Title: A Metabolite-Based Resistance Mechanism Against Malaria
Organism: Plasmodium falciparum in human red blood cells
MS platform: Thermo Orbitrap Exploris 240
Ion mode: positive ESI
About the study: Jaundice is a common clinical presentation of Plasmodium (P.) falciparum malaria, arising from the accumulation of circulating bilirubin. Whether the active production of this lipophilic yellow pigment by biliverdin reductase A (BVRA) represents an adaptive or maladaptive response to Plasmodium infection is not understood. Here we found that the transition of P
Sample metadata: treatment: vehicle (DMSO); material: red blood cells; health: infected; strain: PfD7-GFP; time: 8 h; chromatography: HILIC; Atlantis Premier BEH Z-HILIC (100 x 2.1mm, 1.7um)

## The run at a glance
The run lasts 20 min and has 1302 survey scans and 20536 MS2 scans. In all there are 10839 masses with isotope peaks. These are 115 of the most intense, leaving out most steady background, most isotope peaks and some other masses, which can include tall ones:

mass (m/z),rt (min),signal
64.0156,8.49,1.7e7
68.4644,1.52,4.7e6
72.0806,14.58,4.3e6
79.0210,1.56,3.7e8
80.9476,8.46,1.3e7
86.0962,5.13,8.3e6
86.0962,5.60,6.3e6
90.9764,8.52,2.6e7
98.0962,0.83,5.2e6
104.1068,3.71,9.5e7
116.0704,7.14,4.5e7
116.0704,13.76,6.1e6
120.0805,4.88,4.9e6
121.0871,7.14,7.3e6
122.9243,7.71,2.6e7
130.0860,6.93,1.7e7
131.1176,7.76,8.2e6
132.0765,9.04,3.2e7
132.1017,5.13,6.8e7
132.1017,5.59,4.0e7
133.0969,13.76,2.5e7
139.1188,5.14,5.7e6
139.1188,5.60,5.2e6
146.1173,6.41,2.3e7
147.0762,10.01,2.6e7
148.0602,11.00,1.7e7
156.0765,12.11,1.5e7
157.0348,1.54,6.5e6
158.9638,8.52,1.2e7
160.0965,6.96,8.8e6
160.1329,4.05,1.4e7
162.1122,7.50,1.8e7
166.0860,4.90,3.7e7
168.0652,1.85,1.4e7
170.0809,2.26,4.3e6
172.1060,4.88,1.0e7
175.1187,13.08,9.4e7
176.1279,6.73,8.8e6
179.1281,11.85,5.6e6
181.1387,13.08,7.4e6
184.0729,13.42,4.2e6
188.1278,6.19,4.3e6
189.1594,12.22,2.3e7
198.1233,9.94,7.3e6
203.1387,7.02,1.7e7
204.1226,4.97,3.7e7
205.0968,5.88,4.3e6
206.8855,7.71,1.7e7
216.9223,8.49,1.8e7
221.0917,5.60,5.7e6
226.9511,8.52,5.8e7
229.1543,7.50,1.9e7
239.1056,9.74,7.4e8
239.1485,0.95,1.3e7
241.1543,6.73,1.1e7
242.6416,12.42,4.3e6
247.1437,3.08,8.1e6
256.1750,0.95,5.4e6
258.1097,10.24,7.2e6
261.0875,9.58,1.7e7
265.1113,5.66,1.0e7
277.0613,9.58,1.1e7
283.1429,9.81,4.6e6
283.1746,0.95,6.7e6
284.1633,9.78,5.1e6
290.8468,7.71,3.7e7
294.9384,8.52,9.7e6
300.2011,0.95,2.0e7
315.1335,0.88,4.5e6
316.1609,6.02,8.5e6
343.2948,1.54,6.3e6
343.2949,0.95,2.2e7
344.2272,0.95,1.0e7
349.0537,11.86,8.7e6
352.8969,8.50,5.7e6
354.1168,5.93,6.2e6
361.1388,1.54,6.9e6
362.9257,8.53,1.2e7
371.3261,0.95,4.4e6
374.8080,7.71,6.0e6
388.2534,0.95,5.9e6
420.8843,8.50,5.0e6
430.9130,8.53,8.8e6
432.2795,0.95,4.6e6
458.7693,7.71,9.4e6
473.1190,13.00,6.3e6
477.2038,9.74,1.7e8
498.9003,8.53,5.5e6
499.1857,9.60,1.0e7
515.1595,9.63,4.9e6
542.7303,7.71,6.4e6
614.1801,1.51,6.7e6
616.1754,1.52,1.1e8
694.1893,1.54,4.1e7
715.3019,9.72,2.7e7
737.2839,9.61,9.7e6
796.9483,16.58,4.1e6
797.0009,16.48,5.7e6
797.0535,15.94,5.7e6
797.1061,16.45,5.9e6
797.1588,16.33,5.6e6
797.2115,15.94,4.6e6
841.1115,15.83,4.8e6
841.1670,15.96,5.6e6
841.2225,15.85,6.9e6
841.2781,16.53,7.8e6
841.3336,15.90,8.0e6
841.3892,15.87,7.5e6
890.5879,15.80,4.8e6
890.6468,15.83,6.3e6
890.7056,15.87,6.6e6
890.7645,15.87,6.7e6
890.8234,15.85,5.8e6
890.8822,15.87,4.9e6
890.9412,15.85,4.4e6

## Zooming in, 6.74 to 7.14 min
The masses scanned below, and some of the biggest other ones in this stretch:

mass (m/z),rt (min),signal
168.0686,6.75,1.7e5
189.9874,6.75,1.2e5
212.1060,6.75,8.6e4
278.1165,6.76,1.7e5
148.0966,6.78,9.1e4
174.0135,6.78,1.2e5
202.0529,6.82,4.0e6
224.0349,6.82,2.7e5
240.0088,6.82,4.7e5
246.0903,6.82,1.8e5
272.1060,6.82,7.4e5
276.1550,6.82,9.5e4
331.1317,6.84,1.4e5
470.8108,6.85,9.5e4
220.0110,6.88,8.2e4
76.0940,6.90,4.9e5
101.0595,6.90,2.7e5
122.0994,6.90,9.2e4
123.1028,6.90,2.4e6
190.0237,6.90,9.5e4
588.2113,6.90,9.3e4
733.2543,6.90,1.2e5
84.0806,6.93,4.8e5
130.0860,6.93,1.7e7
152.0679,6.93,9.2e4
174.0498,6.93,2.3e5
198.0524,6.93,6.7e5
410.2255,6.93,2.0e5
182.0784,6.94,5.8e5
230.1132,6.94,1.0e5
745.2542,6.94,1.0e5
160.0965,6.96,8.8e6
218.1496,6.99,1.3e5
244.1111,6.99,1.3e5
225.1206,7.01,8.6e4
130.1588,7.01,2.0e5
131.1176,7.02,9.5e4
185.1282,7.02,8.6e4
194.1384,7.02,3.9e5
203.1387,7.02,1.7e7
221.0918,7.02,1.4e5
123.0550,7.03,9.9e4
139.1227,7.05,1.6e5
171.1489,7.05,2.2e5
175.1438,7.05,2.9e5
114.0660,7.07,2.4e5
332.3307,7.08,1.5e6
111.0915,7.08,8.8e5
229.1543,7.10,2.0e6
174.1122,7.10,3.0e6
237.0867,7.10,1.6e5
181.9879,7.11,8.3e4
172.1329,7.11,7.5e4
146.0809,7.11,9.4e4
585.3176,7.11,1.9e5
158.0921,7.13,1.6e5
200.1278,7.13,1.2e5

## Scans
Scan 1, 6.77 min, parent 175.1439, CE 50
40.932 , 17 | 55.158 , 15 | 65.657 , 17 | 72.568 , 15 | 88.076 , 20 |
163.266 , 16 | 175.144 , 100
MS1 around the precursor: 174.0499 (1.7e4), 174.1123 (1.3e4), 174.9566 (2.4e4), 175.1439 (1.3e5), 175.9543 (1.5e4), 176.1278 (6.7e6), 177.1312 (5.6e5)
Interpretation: Composition C8H19N2O2+; not identified further. A better scan would help confirm this.

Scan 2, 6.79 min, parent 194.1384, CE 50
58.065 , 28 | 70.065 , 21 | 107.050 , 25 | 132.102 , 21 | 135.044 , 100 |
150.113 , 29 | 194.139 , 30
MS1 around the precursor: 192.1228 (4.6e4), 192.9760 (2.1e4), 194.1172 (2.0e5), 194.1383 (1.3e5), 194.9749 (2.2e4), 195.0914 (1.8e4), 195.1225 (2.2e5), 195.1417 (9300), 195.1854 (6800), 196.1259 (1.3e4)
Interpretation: Composition C8H20NO4+; not identified further. This ion alone may not settle the call. The spectrum may be mixed.

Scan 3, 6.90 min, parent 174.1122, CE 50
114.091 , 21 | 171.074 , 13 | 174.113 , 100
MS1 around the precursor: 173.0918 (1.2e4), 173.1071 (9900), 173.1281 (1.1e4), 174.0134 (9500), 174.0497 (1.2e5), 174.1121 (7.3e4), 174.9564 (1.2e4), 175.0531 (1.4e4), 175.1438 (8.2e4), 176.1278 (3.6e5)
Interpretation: C8H16NO3+; most likely C8H15NO3 as [M+H]+. No structure assigned. A better scan would help confirm this. Confidence 0.79. The spectrum may be mixed.
Chance of each structure for C8H15NO3 [M+H]+:
  6-Acetamidohexanoic acid, CC(=O)NCCCCCC(=O)O (31%)
  not listed (69%)
Assigned peaks:
  174.113 = precursor
  114.091 = C6H12NO+

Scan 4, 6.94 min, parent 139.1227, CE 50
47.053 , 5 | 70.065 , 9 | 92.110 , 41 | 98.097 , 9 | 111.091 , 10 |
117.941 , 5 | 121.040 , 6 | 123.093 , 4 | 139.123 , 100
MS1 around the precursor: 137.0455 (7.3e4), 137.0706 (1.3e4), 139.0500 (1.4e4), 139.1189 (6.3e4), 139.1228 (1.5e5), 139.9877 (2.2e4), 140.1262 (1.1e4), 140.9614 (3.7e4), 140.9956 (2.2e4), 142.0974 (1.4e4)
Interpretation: Composition C8H15N2+; not identified further.

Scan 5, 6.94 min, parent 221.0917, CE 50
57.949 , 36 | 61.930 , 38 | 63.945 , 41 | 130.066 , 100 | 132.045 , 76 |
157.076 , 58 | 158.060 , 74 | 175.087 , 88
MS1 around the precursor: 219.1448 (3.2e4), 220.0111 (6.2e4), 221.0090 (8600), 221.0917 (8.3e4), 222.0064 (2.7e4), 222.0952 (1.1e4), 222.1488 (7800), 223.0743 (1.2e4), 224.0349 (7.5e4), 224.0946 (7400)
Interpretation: [M+H]+ of C11H12N2O3; best candidate, uncertain: Oxindolylalanine, NC(CC1C(=O)Nc2ccccc21)C(=O)O. Confidence 0.60.
Chance of each structure for C11H12N2O3 [M+H]+:
  Oxindolylalanine, NC(CC1C(=O)Nc2ccccc21)C(=O)O (60%)
  O=C(O)C1CC2c3ccccc3NOC2N1 (4%)
  2-(3-amino-2-oxo-3,4-dihydro-1H-quinolin-4-yl)acetic acid, NC1C(=O)Nc2ccccc2C1CC(=O)O (4%)
  O=C(O)C1CC2(O)c3ccccc3NC2N1 (3%)
  not listed (29%)
Assigned peaks:
  175.087 = C10H11N2O+
  158.060 = C10H8NO+
  157.076 = C10H9N2+
  132.045 = C8H6NO+
  130.066 = C9H8N+

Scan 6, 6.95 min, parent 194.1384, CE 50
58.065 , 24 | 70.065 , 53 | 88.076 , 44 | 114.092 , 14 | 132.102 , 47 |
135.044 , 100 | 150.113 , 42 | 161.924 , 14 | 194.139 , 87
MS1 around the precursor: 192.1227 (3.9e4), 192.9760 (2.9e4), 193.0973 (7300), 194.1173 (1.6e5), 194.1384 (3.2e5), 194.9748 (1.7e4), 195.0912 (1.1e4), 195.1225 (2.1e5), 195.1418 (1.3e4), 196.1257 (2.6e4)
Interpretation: Composition C8H20NO4+; not identified further. Confidence 0.98.
Assigned peaks:
  194.139 = precursor
  150.113 = C6H16NO3+
  132.102 = C6H14NO2+
  114.092 = C6H12NO+
  88.076 = C4H10NO+
  70.065 = C4H8N+
  58.065 = C3H8N+

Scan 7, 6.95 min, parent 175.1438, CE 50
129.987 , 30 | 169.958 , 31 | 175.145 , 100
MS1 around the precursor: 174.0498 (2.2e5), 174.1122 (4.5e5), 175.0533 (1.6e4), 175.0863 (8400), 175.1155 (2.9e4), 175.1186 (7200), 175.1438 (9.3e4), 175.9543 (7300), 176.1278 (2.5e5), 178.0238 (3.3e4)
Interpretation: Composition C8H19N2O2+; not identified further. A better scan would help confirm this.

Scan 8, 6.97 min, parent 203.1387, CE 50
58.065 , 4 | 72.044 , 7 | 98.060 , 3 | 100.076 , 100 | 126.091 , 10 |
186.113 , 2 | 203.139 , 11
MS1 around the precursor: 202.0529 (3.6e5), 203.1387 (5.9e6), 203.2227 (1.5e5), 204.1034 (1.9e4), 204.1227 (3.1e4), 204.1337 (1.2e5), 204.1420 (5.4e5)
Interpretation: [M+H]+ of C9H18N2O3; best candidate, uncertain: N-Acetylisoputreanine, CC(=O)NCCCNCCCC(=O)O. Confidence 0.68. Class: Carboxylic acids and derivatives.
Chance of each structure for C9H18N2O3 [M+H]+:
  N-Acetylisoputreanine, CC(=O)NCCCNCCCC(=O)O (68%)
  not listed (32%)
Assigned peaks:
  203.139 = precursor
  126.091 = C7H12NO+
  100.076 = C5H10NO+
  72.044 = C3H6NO+
  58.065 = C3H8N+

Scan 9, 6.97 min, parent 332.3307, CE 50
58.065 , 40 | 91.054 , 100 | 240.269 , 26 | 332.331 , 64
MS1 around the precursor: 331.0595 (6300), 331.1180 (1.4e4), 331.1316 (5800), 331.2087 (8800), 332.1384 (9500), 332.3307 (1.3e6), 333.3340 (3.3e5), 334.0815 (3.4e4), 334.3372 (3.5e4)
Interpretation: Composition C23H42N+; not identified further. Confidence 1.00. Class: Benzene and substituted derivatives.
Assigned peaks:
  332.331 = precursor
  240.269 = C16H34N+
  91.054 = C7H7+
  58.065 = C3H8N+

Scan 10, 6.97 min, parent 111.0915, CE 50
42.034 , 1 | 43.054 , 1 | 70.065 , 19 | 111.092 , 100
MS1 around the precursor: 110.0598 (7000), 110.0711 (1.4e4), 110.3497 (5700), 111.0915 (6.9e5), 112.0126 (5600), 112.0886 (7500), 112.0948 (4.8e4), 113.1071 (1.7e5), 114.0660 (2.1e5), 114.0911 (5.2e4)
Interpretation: Composition C6H11N2+; not identified further. Confidence 0.99.
Assigned peaks:
  111.092 = precursor
  70.065 = C4H8N+
  43.054 = C3H7+
  42.034 = C2H4N+

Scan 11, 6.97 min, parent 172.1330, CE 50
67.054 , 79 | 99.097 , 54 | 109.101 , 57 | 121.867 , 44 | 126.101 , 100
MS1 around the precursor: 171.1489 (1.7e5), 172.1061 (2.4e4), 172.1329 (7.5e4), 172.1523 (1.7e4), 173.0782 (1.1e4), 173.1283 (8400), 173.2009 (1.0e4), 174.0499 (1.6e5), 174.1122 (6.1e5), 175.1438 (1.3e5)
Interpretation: Composition C9H18NO2+; not identified further. Some main peaks are unassigned, so the spectrum may be mixed.

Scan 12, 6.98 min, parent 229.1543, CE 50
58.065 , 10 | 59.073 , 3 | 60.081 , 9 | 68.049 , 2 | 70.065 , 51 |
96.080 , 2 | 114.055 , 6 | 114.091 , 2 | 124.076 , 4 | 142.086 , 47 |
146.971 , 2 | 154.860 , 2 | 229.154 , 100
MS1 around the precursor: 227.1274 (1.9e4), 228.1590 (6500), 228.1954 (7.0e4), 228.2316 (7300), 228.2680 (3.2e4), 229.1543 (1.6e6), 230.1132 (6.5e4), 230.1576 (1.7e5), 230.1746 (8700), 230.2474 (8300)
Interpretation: [M]+ of C11H21N2O3; best candidate, uncertain: Tmap, CC(C(=O)N1CCCC1C(=O)[O-])[N+](C)(C)C. Confidence 0.70. Class: Carboxylic acids and derivatives.
Chance of each structure for C11H20N2O3 [M]+:
  Tmap, CC(C(=O)N1CCCC1C(=O)[O-])[N+](C)(C)C (70%)
  not listed (30%)
Assigned peaks:
  229.154 = precursor
  142.086 = C7H12NO2+
  124.076 = C7H10NO+
  114.091 = C6H12NO+
  114.055 = C5H8NO2+
  96.080 = C6H10N+
  70.065 = C4H8N+
  68.049 = C4H6N+
  60.081 = C3H10N+
  58.065 = C3H8N+

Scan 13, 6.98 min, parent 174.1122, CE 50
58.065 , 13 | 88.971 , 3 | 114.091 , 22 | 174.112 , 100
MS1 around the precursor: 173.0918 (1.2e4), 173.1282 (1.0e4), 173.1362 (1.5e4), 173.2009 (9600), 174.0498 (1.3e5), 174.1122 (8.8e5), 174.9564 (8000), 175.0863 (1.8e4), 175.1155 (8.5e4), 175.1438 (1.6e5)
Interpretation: C8H16NO3+; most likely C8H15NO3 as [M+H]+. No structure assigned. Confidence 0.78.
Chance of each structure for C8H15NO3 [M+H]+:
  6-Acetamidohexanoic acid, CC(=O)NCCCCCC(=O)O (30%)
  not listed (70%)
Assigned peaks:
  174.112 = precursor
  114.091 = C6H12NO+
  58.065 = C3H8N+

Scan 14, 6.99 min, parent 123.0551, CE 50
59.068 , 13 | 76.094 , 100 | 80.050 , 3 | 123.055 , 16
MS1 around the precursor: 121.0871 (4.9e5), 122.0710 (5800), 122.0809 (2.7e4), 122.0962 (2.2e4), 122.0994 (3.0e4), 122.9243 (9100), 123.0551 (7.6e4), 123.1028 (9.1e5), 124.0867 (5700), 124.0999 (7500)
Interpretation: Ion formula probably C6H7N2O+. Some main peaks are unassigned, so the spectrum may be mixed. The spectrum may be mixed.

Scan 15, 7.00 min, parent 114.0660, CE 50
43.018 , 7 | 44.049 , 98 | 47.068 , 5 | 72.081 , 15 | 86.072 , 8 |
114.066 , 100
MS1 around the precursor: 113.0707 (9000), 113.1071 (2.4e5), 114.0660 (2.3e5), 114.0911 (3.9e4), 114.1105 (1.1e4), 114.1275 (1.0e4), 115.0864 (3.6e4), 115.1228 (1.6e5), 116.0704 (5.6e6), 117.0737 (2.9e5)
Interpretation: Likely Creatinine, CN1CC(=O)NC1=N (C4H7N3O, [M+H]+). Confidence 0.87.
Chance of each structure for C4H7N3O [M+H]+:
  Creatinine, CN1CC(=O)NC1=N (87%)
  not listed (13%)
Assigned peaks:
  114.066 = precursor
  86.072 = C3H8N3+
  44.049 = C2H6N+
  43.018 = C2H3O+

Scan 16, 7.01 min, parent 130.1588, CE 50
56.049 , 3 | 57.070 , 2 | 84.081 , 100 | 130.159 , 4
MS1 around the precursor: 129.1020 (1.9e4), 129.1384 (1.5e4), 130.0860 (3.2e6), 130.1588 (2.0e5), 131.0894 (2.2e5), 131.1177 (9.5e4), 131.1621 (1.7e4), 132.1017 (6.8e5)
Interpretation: Ion formula probably C8H20N+. Some main peaks are unassigned, so the spectrum may be mixed. The spectrum may be mixed.

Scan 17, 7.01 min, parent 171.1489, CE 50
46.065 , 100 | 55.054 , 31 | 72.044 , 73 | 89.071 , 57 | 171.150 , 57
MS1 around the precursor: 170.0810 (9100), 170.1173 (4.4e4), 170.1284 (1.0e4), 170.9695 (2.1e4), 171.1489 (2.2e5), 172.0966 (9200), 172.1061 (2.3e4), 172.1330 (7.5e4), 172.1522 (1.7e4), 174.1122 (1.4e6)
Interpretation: C9H19N2O+; most likely C9H18N2O as [M+H]+. No structure assigned. Confidence 0.99.
Chance of each structure for C9H18N2O [M+H]+:
  3-Cyclohexyl-1,1-dimethylurea, CN(C)C(=O)NC1CCCCC1 (31%)
  not listed (69%)
Assigned peaks:
  171.150 = precursor
  89.071 = C3H9N2O+
  72.044 = C3H6NO+
  55.054 = C4H7+
  46.065 = C2H8N+

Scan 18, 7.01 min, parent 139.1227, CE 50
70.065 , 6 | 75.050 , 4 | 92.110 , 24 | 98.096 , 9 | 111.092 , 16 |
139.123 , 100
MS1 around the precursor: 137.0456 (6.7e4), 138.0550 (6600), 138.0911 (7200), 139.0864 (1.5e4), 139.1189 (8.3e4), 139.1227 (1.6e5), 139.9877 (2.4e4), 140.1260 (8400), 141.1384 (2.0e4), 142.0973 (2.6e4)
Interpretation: Composition C8H15N2+; not identified further. Confidence 0.99.
Assigned peaks:
  139.123 = precursor
  111.092 = C6H11N2+
  98.096 = C6H12N+
  70.065 = C4H8N+

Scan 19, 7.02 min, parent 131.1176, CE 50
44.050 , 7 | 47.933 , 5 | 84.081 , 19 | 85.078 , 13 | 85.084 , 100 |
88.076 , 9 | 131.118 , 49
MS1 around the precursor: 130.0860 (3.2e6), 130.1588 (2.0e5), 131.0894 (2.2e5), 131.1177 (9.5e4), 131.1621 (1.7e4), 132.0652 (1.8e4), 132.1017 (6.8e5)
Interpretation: C6H15N2O+; most likely C6H14N2O as [M+H]+. No structure assigned. Some main peaks are unassigned, so the spectrum may be mixed. The spectrum may be mixed.

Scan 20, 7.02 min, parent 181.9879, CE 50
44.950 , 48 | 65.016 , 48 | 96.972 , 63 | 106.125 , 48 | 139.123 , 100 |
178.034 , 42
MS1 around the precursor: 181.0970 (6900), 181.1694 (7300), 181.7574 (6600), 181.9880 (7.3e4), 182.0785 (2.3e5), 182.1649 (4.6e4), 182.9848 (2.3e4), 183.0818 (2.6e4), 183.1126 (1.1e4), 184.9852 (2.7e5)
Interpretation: Reads as inorganic or metal-containing ion. A better scan would help confirm this. Confidence 0.78. The spectrum may be mixed.

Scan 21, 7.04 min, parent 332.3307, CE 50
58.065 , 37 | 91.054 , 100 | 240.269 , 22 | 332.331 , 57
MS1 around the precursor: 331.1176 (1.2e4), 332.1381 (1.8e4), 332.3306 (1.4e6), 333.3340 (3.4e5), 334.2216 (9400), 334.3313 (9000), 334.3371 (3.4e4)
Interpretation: [M]+ of C23H42N: Benzyl-dimethyl-tetradecylammonium, CCCCCCCCCCCCCC[N+](C)(C)Cc1ccccc1, or an isomer much like it. Confidence 0.97. Class: Benzene and substituted derivatives.
Assigned peaks:
  332.331 = precursor
  240.269 = C16H34N+
  91.054 = C7H7+
  58.065 = C3H8N+

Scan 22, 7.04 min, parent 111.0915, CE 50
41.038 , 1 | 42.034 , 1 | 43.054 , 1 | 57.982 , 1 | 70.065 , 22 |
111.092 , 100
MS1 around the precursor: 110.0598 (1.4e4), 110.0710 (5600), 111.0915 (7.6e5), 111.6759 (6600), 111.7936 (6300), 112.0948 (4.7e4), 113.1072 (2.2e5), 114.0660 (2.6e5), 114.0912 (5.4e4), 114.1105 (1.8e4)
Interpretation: Composition C6H11N2+; not identified further. Confidence 0.99.
Assigned peaks:
  111.092 = precursor
  70.065 = C4H8N+
  43.054 = C3H7+
  42.034 = C2H4N+

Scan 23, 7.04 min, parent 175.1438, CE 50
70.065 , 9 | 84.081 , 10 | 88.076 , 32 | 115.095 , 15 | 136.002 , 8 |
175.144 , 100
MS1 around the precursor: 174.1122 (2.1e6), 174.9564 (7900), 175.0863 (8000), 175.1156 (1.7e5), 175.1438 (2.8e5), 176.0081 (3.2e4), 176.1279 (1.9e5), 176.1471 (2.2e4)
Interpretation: Composition C8H19N2O2+; not identified further. Confidence 1.00.
Assigned peaks:
  175.144 = precursor
  88.076 = C4H10NO+
  84.081 = C5H10N+
  70.065 = C4H8N+

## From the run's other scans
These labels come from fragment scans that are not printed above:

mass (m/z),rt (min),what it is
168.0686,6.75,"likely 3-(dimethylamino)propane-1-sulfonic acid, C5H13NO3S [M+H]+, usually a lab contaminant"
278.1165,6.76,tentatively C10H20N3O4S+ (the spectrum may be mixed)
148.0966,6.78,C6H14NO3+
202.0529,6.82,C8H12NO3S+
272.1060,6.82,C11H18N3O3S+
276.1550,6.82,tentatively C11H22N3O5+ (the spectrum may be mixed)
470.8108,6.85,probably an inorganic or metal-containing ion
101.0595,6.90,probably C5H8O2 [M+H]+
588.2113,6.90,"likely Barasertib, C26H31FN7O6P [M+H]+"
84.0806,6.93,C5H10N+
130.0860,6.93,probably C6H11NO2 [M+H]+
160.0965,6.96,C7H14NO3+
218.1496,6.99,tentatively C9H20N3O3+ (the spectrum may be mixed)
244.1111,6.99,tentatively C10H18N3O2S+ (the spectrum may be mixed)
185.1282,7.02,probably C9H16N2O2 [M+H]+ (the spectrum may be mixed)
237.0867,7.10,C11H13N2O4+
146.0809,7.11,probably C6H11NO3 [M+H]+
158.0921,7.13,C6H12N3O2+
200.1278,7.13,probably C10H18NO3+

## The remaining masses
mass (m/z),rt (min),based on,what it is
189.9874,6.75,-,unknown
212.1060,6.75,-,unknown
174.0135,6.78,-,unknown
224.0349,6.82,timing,probably [M+Na]+ of the molecule that gives 202.0529 (C8H11NO3S)
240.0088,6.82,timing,probably [M+K]+ of the molecule that gives 202.0529 (C8H11NO3S)
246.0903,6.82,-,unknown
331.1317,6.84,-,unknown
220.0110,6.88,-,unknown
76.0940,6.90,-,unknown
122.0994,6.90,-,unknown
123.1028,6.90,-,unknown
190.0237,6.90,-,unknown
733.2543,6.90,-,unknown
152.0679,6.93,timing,probably [M+Na]+ of the molecule that gives 130.0860 (C6H11NO2)
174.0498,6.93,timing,probably [M+2Na-H]+ of the molecule that gives 130.0860 (C6H11NO2)
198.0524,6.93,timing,probably [M+K]+ of the molecule that gives 160.0965 (C7H13NO3)
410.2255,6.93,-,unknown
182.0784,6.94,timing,probably [M+Na]+ of the molecule that gives 160.0965 (C7H13NO3)
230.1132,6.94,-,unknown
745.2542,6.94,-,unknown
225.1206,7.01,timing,probably [M+Na]+ of the molecule that gives 203.1387 (tentatively N-Acetylisoputreanine)
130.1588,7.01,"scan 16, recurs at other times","tentatively C8H20N+ (the spectrum may be mixed) (perhaps background, or a peak's tail)"
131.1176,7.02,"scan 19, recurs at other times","probably C6H14N2O [M+H]+ (the spectrum may be mixed) (perhaps background, or a peak's tail)"
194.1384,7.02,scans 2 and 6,probably C8H20NO4+ (the spectrum may be mixed)
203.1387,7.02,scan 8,"tentatively N-Acetylisoputreanine, C9H18N2O3 [M+H]+"
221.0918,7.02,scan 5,"tentatively Oxindolylalanine, C11H12N2O3 [M+H]+"
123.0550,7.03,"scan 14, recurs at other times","tentatively C6H7N2O+ (the spectrum may be mixed) (perhaps background, or a peak's tail)"
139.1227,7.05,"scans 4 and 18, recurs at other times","probably C8H15N2+ (perhaps background, or a peak's tail)"
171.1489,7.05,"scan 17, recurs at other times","probably C9H18N2O [M+H]+ (perhaps background, or a peak's tail)"
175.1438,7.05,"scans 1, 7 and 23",probably C8H19N2O2+
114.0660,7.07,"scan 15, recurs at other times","likely Creatinine, C4H7N3O [M+H]+ (perhaps background, or a peak's tail)"
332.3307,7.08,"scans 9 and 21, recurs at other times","Benzyl-dimethyl-tetradecylammonium or an isomer, C23H42N [M]+, usually a lab contaminant (perhaps background, or a peak's tail)"
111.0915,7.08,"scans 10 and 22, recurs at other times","C6H11N2+ (perhaps background, or a peak's tail)"
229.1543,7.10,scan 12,"tentatively Tmap, C11H21N2O3 [M]+"
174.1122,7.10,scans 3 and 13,probably C8H15NO3 [M+H]+ (the spectrum may be mixed)
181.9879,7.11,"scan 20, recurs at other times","probably an inorganic or metal-containing ion (perhaps background, or a peak's tail)"
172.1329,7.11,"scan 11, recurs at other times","probably C9H18NO2+ (the spectrum may be mixed) (perhaps background, or a peak's tail)"
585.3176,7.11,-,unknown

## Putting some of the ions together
- At 6.82 min, 3 masses probably come from one molecule, C8H11NO3S: 202.0529 [M+H]+, 224.0349 [M+Na]+ and 240.0088 [M+K]+.
- At 6.93 min, 3 masses probably come from one molecule, C6H11NO2: 130.0860 [M+H]+, 152.0679 [M+Na]+ and 174.0498 [M+2Na-H]+.
- At 6.96 min, 3 masses probably come from one molecule, C7H13NO3: 160.0965 [M+H]+, 182.0784 [M+Na]+ and 198.0524 [M+K]+.
- At 7.02 min, 2 masses probably come from one molecule, tentatively N-Acetylisoputreanine (C9H18N2O3): 203.1387 [M+H]+ and 225.1206 [M+Na]+.